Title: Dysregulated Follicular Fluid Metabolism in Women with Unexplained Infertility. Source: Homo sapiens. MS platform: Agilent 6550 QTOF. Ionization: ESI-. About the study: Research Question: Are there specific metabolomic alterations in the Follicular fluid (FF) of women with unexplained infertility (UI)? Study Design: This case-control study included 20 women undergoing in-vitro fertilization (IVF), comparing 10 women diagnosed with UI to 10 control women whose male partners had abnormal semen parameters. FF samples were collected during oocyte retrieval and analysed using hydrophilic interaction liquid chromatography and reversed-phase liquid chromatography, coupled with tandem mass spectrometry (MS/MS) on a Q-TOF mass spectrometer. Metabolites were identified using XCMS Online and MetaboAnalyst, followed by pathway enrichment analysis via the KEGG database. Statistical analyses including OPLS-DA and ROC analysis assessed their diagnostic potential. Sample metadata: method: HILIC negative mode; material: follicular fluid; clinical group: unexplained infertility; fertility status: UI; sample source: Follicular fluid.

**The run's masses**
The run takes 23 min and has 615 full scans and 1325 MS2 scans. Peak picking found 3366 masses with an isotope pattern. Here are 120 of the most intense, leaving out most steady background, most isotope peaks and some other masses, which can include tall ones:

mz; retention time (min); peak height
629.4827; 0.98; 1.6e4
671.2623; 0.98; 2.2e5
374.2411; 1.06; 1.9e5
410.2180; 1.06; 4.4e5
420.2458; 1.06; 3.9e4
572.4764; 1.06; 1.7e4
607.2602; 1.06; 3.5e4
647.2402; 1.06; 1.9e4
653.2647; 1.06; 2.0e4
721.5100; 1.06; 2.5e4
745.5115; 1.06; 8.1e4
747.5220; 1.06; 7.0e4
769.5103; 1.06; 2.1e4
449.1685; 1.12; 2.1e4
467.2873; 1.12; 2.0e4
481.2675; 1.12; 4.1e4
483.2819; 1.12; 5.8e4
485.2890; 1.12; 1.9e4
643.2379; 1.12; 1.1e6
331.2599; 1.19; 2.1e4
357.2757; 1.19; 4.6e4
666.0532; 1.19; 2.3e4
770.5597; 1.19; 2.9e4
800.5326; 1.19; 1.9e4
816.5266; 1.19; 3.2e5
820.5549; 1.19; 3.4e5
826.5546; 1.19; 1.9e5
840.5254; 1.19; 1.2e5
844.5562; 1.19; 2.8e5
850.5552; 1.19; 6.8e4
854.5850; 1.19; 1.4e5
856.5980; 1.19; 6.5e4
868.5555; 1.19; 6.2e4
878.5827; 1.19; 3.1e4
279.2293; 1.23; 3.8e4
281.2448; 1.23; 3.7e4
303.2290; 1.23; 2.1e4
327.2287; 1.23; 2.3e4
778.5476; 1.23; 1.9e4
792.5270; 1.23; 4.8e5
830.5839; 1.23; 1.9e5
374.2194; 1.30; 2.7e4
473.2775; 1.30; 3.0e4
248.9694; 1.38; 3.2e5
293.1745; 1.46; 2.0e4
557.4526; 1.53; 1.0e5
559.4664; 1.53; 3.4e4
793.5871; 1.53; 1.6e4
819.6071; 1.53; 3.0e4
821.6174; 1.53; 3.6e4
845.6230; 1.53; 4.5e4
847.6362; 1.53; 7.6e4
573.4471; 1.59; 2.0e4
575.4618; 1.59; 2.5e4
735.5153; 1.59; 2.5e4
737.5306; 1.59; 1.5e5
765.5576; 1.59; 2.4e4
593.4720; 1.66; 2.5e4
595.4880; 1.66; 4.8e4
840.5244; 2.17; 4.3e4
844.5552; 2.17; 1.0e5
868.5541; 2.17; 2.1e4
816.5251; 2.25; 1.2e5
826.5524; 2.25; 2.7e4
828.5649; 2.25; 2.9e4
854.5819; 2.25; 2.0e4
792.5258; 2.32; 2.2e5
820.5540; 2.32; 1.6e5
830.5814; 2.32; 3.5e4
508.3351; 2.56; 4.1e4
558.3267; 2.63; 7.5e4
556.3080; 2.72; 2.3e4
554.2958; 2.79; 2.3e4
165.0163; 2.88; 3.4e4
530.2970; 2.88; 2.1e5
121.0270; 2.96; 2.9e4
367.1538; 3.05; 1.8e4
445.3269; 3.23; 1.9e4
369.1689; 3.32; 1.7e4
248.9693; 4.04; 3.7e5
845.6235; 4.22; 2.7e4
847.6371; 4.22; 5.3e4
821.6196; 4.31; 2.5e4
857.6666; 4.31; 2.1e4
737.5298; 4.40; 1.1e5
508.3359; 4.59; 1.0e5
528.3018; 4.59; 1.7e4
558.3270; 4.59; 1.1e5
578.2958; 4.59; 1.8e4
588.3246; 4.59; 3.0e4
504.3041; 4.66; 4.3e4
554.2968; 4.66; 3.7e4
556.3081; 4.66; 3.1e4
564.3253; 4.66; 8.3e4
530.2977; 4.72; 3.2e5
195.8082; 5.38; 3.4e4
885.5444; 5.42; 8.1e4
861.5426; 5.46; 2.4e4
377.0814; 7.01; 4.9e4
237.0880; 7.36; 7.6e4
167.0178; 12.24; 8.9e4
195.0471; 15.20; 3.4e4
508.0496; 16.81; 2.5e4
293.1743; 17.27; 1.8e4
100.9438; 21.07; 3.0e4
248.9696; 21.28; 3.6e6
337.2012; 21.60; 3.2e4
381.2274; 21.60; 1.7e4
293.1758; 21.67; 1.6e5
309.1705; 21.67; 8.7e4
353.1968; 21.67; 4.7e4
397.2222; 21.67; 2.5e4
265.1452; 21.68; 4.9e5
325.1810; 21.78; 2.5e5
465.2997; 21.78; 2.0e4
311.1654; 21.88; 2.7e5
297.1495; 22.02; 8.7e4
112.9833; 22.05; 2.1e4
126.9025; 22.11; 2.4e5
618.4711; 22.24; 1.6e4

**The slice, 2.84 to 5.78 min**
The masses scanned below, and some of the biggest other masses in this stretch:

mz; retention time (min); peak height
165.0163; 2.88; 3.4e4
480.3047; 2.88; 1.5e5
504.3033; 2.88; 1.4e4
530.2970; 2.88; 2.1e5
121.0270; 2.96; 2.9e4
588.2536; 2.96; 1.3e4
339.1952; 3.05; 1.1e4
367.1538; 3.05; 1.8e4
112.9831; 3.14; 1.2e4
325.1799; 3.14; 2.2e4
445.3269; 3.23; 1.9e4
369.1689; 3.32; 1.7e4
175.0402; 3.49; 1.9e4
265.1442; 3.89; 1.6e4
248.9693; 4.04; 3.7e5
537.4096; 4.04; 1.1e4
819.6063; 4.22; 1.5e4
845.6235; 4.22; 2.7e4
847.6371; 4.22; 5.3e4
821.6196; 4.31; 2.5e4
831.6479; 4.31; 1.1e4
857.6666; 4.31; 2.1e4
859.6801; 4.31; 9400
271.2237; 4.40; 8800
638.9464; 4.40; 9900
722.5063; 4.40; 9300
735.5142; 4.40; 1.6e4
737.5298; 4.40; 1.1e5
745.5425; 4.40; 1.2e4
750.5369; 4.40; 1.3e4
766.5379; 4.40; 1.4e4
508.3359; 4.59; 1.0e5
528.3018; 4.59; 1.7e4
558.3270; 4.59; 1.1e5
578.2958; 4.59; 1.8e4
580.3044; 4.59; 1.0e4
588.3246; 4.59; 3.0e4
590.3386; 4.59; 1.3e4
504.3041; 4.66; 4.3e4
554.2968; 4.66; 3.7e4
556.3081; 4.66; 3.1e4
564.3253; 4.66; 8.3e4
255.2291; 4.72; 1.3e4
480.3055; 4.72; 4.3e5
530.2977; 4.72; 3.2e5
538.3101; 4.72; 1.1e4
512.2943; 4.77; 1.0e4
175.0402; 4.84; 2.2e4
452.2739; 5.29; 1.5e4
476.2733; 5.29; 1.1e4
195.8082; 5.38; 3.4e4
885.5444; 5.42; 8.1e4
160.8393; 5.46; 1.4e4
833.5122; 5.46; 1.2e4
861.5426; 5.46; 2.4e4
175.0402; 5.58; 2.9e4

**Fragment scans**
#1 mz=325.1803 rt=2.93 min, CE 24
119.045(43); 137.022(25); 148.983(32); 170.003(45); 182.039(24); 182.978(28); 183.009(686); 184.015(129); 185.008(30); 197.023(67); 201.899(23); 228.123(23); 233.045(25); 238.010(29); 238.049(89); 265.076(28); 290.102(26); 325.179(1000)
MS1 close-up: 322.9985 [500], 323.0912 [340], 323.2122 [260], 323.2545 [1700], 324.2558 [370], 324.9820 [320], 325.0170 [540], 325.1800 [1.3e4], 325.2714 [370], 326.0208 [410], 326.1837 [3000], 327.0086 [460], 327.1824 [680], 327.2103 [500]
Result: Probably not a sample metabolite as such: iron adduct ion, FeC12H33N2O4-.

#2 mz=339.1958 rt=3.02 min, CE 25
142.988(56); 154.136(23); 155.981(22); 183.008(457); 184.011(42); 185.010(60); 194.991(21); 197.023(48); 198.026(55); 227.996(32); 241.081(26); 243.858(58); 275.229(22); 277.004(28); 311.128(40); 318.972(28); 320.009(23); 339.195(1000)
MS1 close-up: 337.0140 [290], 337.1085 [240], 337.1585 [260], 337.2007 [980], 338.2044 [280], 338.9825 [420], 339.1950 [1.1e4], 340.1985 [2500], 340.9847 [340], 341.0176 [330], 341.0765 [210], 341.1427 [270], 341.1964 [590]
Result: Tentative composition C22H27O3-. This scan alone may not settle the call.

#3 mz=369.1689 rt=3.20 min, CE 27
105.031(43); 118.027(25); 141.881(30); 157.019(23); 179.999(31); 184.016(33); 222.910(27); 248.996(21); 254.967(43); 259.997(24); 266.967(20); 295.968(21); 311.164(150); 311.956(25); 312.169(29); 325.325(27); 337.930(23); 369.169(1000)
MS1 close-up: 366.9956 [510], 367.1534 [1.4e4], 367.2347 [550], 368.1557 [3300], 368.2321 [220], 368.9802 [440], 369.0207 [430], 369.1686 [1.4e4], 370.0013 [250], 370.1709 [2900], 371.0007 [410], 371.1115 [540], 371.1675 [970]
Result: Tentative composition C22H25O5-.

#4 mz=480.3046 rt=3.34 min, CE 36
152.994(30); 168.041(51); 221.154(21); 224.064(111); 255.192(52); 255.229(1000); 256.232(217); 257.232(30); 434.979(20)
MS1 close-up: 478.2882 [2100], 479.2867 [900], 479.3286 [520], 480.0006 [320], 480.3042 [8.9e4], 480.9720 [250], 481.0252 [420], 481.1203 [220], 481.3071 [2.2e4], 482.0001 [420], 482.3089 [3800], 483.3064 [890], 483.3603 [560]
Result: Tentative composition C23H47NO7P-. This scan alone may not settle the call. Much of the strong signal is not assigned to this ion.

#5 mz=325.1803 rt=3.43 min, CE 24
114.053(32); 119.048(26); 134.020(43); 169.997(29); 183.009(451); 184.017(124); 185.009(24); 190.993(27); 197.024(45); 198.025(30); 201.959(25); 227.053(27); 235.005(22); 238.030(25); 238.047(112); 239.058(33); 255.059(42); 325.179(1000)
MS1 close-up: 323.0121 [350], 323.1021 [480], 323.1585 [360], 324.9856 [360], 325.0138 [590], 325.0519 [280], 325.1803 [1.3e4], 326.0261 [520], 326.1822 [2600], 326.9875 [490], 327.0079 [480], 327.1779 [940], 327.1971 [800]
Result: Tentative composition C18H29O3S-. This spectrum alone may not be enough to confirm it.

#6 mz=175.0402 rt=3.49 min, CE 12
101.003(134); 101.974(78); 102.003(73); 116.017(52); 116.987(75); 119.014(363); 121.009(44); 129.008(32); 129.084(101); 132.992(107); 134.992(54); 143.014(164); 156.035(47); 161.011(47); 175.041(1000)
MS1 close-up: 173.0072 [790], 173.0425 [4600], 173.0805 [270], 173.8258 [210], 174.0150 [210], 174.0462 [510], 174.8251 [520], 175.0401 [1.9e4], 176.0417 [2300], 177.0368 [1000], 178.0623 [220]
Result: Probably not a sample metabolite as such: calcium adduct ion, CaC4H11N2O3-.

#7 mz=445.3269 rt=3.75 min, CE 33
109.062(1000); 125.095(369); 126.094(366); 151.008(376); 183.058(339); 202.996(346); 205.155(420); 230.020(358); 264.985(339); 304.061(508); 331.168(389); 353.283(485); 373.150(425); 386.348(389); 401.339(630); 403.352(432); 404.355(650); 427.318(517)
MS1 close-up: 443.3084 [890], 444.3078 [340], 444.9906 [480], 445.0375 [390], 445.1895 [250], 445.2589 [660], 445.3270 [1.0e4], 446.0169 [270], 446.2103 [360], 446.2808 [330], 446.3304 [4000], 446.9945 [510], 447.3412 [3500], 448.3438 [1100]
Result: Losses from the precursor: H2O to 427.318, CO2 to 401.339.

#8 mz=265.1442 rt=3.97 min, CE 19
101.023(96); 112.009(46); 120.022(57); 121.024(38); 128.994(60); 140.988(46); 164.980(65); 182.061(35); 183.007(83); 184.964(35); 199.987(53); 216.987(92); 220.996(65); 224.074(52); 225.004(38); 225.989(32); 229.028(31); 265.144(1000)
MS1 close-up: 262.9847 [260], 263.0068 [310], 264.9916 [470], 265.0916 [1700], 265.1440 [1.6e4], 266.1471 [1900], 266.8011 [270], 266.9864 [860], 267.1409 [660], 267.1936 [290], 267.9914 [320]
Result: Tentative composition C15H21O4-. This scan alone may not settle the call.

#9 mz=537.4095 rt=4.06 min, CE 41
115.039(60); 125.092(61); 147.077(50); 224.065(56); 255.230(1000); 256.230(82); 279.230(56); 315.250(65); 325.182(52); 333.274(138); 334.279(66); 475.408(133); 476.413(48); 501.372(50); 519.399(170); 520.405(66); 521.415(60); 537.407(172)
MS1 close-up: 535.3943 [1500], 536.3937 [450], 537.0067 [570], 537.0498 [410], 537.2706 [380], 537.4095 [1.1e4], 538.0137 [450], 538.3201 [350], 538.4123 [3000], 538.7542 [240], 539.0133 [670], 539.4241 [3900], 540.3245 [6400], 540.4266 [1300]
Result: Losses from the precursor: H2O to 519.399. By mass alone: 115.039 C5H7O3-.

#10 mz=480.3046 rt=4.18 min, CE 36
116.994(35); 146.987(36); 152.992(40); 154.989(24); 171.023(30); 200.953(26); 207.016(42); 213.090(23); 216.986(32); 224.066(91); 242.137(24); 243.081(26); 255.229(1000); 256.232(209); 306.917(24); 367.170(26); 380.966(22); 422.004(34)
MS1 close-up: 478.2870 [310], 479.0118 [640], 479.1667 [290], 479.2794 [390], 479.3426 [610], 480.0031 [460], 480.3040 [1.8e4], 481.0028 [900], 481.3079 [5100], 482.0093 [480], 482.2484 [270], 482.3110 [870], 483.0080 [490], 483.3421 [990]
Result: Tentative composition C23H47NO7P-. Much of the strong signal is not assigned to this ion.

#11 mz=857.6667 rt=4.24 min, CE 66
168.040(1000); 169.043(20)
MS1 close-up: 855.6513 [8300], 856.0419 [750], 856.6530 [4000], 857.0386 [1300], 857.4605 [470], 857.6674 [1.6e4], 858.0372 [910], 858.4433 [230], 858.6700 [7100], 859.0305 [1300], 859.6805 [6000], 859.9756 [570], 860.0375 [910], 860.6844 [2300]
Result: Tentative composition C48H94N2O8P-.

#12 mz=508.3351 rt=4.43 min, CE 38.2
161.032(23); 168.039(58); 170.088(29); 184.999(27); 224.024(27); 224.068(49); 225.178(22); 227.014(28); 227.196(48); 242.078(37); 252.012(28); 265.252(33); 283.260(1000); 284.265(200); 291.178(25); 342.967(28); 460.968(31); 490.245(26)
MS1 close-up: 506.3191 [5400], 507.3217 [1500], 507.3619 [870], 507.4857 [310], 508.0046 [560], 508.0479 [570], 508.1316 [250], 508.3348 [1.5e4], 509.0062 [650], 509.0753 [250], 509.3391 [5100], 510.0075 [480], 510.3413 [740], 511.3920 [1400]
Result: C25H51NO7P-; most likely C25H52NO7P as [M-H]-. No structure assigned. This scan alone may not settle the call.
Structure candidates for C25H52NO7P [M-H]-, most likely first:
  CCCCCCCCCCCCCCCCCC(=O)OCC(O)COP(=O)(O)OCCN(C)C, p=43%
  something else, p=57%
Peak assignments:
  224.068 = C7H15NO5P-
  283.260 = C18H35O2-

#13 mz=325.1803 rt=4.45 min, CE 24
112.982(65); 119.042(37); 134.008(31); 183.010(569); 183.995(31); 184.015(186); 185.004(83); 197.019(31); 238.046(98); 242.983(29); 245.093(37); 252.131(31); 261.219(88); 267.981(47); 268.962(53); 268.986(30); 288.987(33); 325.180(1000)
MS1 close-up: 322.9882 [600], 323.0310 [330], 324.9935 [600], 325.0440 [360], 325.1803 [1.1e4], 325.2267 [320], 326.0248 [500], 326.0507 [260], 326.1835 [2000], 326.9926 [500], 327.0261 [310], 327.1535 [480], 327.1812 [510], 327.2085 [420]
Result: Tentative composition C18H29O3S-. This spectrum alone may not be enough to confirm it.
Structure candidates for C18H30O3S [M-H]-, most likely first:
  4-dodecan-2-ylbenzenesulfonic acid, CCCCCCCCCCC(C)c1ccc(S(=O)(=O)O)cc1, p=11%
  4-dodecan-3-ylbenzenesulfonic acid, CCCCCCCCCC(CC)c1ccc(S(=O)(=O)O)cc1, p=8%
  4-dodecan-4-ylbenzenesulfonic acid, CCCCCCCCC(CCC)c1ccc(S(=O)(=O)O)cc1, p=3%
  something else, p=78%
Peak assignments:
  183.010 = C8H7O3S-
  325.180 = precursor

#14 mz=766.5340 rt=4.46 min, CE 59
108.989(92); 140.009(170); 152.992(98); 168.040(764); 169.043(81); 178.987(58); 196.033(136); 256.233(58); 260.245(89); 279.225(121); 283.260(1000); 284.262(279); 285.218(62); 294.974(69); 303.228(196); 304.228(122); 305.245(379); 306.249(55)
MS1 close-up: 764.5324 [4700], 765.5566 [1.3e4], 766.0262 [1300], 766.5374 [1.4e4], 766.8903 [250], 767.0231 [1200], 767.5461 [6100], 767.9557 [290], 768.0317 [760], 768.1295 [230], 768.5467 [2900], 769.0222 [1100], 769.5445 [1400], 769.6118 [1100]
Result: Tentative composition C43H77NO8P-. This scan alone may not settle the call.

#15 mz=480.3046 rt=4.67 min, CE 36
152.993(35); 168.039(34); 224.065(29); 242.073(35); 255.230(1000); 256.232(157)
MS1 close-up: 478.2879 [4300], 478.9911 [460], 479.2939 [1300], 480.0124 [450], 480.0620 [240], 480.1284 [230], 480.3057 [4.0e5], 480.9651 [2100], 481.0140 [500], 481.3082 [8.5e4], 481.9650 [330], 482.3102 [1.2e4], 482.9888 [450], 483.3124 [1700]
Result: C23H47NO7P-; most likely C23H48NO7P as [M-H]-. No structure assigned.
Peak assignments:
  255.230 = C16H31O2-

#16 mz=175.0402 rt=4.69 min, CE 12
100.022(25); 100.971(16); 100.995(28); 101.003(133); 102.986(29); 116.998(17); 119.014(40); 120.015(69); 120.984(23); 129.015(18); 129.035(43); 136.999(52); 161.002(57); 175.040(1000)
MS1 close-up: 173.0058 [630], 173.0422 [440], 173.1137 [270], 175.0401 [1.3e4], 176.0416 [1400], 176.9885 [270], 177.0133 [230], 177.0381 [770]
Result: Probably not a sample metabolite as such: calcium adduct ion, CaC4H11N2O3-. This scan alone may not settle the call.

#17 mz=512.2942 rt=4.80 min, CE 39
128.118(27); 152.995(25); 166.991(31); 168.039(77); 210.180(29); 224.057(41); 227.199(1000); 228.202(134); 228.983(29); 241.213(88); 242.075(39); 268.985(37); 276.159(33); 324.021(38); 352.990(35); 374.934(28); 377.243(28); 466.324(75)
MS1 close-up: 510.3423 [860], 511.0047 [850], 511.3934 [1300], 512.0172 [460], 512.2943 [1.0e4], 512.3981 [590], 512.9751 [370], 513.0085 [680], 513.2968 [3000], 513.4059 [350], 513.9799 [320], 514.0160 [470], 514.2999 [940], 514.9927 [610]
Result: Tentative composition C23H47NO9P-. Another ion of the same compound would help confirm this.
Peak assignments:
  227.199 = C14H27O2-

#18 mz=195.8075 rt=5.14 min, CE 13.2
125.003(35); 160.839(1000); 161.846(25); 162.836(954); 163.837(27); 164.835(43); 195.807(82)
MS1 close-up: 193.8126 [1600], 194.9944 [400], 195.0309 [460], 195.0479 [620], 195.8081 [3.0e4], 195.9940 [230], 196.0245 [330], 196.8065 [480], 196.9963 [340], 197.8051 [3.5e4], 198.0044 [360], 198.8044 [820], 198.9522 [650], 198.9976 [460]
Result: Reads as inorganic or metal-containing ion.

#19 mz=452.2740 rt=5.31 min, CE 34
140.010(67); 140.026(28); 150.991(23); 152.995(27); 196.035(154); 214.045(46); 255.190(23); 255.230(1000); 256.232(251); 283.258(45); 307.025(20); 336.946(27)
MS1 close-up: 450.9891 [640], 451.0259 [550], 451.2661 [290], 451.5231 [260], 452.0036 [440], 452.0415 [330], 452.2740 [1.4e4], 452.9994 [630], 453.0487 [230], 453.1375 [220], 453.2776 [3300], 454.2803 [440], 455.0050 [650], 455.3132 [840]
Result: Level 3: LPE 16:0 | C21H44NO7P | [M-H]-.
Peak assignments:
  140.010 = C2H7NO4P-
  255.230 = C16H31O2-

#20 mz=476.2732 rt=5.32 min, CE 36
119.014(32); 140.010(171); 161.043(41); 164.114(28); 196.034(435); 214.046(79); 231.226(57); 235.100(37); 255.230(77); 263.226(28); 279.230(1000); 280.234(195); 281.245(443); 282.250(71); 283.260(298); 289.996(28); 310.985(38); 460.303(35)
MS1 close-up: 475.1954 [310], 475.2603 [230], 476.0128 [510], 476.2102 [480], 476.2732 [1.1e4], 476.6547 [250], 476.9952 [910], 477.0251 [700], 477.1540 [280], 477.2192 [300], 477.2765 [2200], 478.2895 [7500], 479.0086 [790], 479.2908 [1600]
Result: Fragments are those of a lysophosphatidylethanolamine. Mass fits LPE 18:2, C23H44NO7P, as [M-H]-.
Peak assignments:
  140.010 = C2H7NO4P-
  214.046 = C5H13NO6P-
  255.230 = C16H31O2-
  279.230 = C18H31O2-
  281.245 = C18H33O2-

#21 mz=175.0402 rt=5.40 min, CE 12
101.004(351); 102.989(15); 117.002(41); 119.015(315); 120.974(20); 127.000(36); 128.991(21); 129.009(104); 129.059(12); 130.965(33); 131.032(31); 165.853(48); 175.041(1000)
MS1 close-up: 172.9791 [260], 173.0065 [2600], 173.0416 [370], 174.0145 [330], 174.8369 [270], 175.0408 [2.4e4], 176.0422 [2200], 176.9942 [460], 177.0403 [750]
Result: Probably not a sample metabolite as such: calcium adduct ion, CaC4H11N2O3-. This scan alone may not settle the call.

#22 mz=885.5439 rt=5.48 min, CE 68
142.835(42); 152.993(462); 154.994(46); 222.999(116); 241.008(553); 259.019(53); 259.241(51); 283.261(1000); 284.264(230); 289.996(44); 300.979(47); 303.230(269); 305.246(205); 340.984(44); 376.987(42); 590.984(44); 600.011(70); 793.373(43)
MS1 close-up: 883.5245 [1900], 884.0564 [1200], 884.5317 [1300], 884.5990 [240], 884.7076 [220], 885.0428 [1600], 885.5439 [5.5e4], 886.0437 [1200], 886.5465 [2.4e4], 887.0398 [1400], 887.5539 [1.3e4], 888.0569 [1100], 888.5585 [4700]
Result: Level 3: PI 18:0_20:4 | C47H83O13P | [M-H]-. Double-bond positions are not determined.
Peak assignments:
  222.999 = C6H8O7P-
  259.019 = C6H12O9P-
  259.241 = C19H31-
  283.261 = C18H35O2-
  303.230 = C20H31O2-
  305.246 = C20H33O2-
  376.987 = C12H10O12P-

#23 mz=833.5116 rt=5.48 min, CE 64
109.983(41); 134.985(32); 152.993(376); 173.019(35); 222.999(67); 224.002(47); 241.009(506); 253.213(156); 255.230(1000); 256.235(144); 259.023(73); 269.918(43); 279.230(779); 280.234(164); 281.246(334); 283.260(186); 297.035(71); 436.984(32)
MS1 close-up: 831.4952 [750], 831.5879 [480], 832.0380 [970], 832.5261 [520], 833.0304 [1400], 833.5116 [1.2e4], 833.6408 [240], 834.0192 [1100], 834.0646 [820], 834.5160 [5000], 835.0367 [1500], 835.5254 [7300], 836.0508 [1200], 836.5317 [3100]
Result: [M-H]- of PI 16:0_18:2, C43H79O13P (rule-based lipid annotation).
Peak assignments:
  222.999 = C6H8O7P-
  241.009 = C6H10O8P-
  255.230 = C16H31O2-
  259.023 = C13H7O6-
  279.230 = C18H31O2-
  281.246 = C18H33O2-
  297.035 = C9H14O9P-

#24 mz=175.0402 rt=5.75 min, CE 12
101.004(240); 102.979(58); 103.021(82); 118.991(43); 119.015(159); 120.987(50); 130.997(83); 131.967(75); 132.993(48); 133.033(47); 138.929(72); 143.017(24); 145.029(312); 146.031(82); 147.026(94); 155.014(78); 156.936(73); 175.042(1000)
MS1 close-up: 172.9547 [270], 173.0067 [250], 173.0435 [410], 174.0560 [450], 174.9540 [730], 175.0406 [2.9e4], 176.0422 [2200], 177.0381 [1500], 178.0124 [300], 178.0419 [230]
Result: Probably not a sample metabolite as such: calcium adduct ion, CaC4H11N2O3-. This scan alone may not settle the call.

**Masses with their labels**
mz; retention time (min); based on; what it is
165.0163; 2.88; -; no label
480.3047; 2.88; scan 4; tentatively C23H47NO7P- (the spectrum may be mixed)
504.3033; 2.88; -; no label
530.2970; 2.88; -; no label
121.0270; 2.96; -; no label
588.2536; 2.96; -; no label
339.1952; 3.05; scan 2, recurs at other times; tentatively C22H27O3- (perhaps background, or a peak's tail)
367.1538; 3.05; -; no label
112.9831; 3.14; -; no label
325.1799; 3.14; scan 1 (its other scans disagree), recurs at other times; probably an iron adduct ion (perhaps background, or a peak's tail)
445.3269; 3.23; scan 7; no label
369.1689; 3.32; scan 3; tentatively C22H25O5-
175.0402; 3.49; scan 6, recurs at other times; probably a calcium adduct ion (perhaps background, or a peak's tail)
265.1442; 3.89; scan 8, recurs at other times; tentatively C15H21O4- (perhaps background, or a peak's tail)
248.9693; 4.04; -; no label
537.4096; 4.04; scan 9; no label
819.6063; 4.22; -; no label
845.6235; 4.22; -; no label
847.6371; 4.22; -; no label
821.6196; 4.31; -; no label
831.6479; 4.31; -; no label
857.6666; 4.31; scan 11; tentatively C48H94N2O8P-
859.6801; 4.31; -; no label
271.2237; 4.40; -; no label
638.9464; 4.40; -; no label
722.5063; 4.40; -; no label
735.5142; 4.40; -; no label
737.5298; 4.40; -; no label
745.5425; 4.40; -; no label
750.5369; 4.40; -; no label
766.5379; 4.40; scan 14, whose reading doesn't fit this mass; no label
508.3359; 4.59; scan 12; probably C25H52NO7P [M-H]-
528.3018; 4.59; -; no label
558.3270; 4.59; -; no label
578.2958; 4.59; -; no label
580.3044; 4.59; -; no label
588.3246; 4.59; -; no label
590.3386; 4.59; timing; probably [M-H+CH3COONa]- of the molecule that gives 508.3359 (C25H52NO7P)
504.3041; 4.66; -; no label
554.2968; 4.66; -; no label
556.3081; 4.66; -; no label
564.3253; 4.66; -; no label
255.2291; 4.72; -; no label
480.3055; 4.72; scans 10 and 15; probably C23H48NO7P [M-H]-
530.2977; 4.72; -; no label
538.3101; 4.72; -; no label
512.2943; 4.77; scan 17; tentatively C23H47NO9P-
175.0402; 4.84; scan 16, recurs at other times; probably a calcium adduct ion (perhaps background, or a peak's tail)
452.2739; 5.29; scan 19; LPE 16:0, C21H44NO7P [M-H]-
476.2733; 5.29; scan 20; LPE 18:2, C23H44NO7P [M-H]-
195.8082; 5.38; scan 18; probably an inorganic or metal-containing ion
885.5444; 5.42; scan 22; PI 18:0_20:4, C47H83O13P [M-H]-
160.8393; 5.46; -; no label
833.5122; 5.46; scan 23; PI 16:0_18:2, C43H79O13P [M-H]-
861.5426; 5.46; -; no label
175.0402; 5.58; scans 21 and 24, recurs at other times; probably a calcium adduct ion (perhaps background, or a peak's tail)

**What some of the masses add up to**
- At 4.59 min, 2 masses probably come from one molecule, C25H52NO7P: 508.3359 [M-H]- and 590.3386 [M-H+CH3COONa]-.